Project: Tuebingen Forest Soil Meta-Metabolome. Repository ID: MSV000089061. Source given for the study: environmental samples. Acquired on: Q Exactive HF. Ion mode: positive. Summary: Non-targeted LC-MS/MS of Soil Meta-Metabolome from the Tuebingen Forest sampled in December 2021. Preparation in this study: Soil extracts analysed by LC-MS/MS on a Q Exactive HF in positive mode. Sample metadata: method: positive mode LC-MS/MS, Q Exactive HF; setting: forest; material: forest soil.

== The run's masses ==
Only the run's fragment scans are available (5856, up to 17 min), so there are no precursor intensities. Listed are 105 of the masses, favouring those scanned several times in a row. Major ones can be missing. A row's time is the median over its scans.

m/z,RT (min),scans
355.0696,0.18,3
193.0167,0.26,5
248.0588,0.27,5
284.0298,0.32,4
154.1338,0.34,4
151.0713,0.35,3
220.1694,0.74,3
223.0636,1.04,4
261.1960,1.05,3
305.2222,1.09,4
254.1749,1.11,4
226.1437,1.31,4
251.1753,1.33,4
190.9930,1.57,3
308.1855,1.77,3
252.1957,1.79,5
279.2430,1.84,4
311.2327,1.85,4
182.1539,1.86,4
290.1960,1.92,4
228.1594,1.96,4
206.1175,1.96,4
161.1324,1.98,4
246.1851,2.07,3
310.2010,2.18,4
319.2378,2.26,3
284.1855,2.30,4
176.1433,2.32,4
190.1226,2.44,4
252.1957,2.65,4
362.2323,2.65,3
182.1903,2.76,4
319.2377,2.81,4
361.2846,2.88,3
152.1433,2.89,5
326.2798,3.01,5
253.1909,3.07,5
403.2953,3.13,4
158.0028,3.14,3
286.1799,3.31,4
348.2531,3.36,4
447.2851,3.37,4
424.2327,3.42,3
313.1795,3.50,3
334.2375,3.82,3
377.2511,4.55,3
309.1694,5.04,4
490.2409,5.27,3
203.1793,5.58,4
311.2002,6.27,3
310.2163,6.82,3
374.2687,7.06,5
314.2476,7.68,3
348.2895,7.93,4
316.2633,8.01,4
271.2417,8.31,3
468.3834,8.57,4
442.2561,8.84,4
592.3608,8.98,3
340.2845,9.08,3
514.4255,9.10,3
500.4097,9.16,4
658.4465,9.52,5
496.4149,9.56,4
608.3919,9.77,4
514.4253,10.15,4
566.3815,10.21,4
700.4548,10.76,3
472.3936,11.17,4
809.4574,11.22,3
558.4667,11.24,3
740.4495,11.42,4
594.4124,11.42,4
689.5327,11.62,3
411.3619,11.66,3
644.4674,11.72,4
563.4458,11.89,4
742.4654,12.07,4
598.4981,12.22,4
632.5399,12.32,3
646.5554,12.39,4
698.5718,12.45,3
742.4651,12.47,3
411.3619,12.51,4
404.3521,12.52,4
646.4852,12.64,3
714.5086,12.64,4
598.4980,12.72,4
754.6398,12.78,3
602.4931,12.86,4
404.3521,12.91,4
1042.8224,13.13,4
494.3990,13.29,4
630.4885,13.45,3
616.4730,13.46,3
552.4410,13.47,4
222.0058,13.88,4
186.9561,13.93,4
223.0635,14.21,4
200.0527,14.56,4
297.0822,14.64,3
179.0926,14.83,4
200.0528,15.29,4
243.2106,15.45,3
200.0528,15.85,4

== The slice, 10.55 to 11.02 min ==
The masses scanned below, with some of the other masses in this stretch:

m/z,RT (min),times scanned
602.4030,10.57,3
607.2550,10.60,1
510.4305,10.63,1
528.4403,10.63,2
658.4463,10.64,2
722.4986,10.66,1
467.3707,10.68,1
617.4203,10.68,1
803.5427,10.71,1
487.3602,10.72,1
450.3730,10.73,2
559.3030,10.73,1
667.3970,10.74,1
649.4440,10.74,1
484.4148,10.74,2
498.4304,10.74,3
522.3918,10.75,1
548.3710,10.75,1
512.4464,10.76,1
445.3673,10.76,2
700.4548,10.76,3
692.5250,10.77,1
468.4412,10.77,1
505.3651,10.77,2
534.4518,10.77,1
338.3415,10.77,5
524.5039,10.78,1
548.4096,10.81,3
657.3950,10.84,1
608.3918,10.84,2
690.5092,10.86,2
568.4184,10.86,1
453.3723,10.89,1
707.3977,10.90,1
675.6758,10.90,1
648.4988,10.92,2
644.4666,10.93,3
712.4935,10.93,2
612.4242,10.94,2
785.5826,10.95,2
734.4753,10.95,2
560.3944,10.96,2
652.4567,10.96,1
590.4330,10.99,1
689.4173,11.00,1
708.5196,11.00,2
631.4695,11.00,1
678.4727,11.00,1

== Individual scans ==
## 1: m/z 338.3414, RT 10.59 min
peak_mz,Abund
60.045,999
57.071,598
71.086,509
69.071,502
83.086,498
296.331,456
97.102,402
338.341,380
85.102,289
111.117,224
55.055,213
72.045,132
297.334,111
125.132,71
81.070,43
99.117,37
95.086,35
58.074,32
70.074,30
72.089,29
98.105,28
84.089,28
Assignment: Precursor loses C2H2O to 296.331. C22H44NO+; most likely C22H43NO as [M+H]+. No structure assigned.
Candidates for C22H43NO [M+H]+, with the chance of each:
- N-[(E,7R,11R)-3,7,11,15-tetramethylhexadec-2-enyl]acetamide, CC(=O)NCC=C(C)CCCC(C)CCCC(C)CCCC(C)C 0.28
- CCCCCCCCC=CCCCCCCCCCCNC(C)=O (in silico) 0.08
- not listed 0.64

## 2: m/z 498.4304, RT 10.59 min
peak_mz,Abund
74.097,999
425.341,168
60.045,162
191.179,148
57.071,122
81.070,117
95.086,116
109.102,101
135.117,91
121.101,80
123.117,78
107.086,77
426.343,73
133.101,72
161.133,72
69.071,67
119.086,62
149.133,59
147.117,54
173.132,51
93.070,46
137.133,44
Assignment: Ion formula C33H56NO2+; adduct and structure open. A better scan would help confirm this.

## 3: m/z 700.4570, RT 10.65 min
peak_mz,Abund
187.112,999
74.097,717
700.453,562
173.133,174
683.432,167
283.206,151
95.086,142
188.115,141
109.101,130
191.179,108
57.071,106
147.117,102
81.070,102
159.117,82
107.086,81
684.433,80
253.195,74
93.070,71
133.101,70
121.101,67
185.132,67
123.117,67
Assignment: Precursor loses NH3 to 683.432. Fragments with one fitting formula: 109.101 C8H13+, 107.086 C8H11+, 95.086 C7H11+, 93.070 C7H9+, 81.070 C6H9+.

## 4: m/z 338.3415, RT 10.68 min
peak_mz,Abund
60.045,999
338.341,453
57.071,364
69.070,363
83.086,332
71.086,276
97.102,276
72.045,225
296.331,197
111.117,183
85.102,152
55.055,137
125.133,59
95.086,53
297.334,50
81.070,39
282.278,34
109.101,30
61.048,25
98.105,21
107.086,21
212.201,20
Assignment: Precursor loses C2H2O to 296.331. C22H44NO+; most likely C22H43NO as [M+H]+. No structure assigned.
Candidates for C22H43NO [M+H]+, with the chance of each:
- N-[(E,7R,11R)-3,7,11,15-tetramethylhexadec-2-enyl]acetamide, CC(=O)NCC=C(C)CCCC(C)CCCC(C)CCCC(C)C 0.28
- CCCCCCCCC=CCCCCCCCCCCNC(C)=O (in silico) 0.08
- not listed 0.64

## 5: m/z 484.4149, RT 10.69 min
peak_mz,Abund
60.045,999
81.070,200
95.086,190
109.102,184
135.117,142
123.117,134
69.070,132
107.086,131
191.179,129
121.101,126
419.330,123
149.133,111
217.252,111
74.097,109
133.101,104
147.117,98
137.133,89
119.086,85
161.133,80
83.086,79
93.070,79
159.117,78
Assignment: C32H54NO2+; most likely C32H53NO2 as [M+H]+. No structure assigned. Likely class: Prenol lipids.

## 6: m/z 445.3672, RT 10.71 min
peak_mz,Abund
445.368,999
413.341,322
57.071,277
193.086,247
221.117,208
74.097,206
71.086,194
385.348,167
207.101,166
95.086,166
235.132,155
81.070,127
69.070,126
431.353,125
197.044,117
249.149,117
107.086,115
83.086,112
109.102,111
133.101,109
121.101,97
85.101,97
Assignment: Precursor loses CH4O to 413.341, C2H4O2 to 385.348. Best ion formula, uncertain: C29H49O3+.

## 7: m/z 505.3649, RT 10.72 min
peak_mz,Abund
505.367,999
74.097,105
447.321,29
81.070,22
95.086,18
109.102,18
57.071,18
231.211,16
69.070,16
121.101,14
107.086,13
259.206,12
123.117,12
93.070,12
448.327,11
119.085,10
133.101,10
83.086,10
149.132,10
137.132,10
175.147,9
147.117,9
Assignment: C32H50NaO3+; most likely C32H50O3 as [M+Na]+. No structure assigned. This ion alone may not settle the call.

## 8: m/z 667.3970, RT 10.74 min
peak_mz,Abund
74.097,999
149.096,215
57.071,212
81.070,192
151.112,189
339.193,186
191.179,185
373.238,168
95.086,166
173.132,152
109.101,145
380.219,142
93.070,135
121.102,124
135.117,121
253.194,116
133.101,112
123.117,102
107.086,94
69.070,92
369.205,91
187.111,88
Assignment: Fragments with one fitting formula: 151.112 C10H15O+, 149.096 C10H13O+, 109.101 C8H13+, 95.086 C7H11+, 81.070 C6H9+.

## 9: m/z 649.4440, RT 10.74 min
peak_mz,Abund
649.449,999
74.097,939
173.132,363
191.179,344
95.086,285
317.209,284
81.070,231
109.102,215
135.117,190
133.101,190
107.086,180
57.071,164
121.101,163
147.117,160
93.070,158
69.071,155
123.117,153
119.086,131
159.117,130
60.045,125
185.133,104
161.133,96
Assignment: Fragments with one fitting formula: 109.102 C8H13+, 107.086 C8H11+, 95.086 C7H11+, 93.070 C7H9+, 81.070 C6H9+.

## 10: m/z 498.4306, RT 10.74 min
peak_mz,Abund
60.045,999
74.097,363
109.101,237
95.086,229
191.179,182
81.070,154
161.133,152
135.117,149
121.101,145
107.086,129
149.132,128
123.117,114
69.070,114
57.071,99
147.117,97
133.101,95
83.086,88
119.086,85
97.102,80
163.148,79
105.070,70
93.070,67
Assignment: Ion formula C33H56NO2+; adduct and structure open.

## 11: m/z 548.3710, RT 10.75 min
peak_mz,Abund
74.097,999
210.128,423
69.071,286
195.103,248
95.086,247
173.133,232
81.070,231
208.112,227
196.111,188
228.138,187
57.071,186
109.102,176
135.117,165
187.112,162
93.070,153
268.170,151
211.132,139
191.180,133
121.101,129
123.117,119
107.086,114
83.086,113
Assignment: Fragments with one fitting formula: 109.102 C8H13+, 107.086 C8H11+, 95.086 C7H11+, 93.070 C7H9+.

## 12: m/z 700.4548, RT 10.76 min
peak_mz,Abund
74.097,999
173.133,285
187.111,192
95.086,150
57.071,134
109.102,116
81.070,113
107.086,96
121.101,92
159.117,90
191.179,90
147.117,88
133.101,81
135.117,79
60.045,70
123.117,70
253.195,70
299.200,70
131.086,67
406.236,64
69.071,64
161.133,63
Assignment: Fragments with one fitting formula: 109.102 C8H13+, 107.086 C8H11+, 95.086 C7H11+.

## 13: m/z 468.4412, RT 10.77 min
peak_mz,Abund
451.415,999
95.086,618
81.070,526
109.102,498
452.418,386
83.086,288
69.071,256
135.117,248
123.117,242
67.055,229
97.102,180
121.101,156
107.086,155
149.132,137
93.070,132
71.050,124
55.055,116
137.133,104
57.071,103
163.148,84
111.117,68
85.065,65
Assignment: C29H58NO3+; most likely C29H54O3 as [M+NH4]+. No structure assigned.

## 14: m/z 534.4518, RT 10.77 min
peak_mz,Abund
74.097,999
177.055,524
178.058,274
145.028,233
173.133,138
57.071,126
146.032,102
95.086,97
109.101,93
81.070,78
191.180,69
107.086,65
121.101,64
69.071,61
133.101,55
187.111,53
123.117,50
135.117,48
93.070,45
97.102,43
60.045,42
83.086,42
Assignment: Best ion formula, uncertain: C33H60NO4+. This ion alone may not settle the call.

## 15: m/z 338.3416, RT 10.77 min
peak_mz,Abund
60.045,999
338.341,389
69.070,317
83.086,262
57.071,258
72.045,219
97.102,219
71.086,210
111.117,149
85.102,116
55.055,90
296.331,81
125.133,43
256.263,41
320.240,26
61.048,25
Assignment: C22H44NO+; most likely C22H43NO as [M+H]+. No structure assigned.
Candidates for C22H43NO [M+H]+, with the chance of each:
- N-[(E,7R,11R)-3,7,11,15-tetramethylhexadec-2-enyl]acetamide, CC(=O)NCC=C(C)CCCC(C)CCCC(C)CCCC(C)C 0.28
- CCCCCCCCC=CCCCCCCCCCCNC(C)=O (in silico) 0.08
- not listed 0.64

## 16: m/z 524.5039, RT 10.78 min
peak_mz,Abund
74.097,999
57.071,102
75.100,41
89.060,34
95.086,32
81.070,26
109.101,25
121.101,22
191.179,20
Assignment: Best ion formula, uncertain: C33H66NO3+.

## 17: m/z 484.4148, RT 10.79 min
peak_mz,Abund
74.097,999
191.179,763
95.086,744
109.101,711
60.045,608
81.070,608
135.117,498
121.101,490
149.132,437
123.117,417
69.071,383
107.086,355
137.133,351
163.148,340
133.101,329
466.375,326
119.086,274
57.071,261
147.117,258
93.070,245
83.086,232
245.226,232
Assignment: Ion formula C32H54NO2+; adduct and structure open.

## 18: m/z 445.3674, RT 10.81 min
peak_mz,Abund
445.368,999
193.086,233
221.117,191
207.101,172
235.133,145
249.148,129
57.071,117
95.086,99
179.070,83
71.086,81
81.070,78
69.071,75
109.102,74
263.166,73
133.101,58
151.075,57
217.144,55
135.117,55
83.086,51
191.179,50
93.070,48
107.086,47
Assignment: Best ion formula, uncertain: C29H49O3+.

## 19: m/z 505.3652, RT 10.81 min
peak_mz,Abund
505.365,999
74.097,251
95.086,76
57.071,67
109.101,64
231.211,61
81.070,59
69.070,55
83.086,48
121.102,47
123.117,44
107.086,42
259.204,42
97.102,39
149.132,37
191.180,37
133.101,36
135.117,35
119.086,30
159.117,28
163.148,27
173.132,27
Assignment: C32H50NaO3+; most likely C32H50O3 as [M+Na]+. No structure assigned. This ion alone may not settle the call.

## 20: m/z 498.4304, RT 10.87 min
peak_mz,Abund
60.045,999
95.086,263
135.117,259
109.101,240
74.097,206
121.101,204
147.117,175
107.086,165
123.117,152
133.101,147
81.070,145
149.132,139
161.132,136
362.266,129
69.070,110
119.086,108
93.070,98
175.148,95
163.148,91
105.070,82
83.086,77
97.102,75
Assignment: Ion formula C33H56NO2+; adduct and structure open.

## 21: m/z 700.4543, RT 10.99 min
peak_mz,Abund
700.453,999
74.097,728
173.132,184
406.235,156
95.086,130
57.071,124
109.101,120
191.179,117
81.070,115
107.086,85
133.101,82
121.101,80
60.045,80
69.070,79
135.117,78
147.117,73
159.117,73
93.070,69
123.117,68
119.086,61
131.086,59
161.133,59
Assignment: Fragments with one fitting formula: 109.101 C8H13+, 107.086 C8H11+, 95.086 C7H11+, 93.070 C7H9+, 81.070 C6H9+.

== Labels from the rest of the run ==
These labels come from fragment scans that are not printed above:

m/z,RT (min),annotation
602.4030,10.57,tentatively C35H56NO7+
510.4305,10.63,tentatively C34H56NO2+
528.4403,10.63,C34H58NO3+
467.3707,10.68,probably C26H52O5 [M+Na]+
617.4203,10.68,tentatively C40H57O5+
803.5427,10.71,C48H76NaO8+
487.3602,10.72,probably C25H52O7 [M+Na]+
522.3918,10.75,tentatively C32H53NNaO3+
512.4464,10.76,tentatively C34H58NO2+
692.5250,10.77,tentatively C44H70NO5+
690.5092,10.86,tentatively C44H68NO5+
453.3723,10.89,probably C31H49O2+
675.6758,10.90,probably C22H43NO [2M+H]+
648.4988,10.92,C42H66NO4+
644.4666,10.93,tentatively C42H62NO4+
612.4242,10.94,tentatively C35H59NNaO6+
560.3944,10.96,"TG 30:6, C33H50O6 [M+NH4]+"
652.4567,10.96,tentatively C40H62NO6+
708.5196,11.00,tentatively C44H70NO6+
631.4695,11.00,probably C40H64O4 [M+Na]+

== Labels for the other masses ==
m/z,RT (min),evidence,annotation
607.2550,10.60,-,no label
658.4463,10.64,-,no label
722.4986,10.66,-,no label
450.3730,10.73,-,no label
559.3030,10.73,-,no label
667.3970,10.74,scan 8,no label
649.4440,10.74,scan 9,no label
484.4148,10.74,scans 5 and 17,probably C32H53NO2 [M+H]+
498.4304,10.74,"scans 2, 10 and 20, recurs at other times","probably C33H56NO2+ (perhaps background, or a peak's tail)"
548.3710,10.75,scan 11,no label
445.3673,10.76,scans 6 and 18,tentatively C29H49O3+
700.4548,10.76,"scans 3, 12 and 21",no label
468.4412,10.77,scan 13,probably C29H54O3 [M+NH4]+
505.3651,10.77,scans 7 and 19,probably C32H50O3 [M+Na]+
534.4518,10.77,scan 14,tentatively C33H60NO4+
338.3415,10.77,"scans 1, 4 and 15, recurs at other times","probably C22H43NO [M+H]+ (perhaps background, or a peak's tail)"
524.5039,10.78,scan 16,tentatively C33H66NO3+
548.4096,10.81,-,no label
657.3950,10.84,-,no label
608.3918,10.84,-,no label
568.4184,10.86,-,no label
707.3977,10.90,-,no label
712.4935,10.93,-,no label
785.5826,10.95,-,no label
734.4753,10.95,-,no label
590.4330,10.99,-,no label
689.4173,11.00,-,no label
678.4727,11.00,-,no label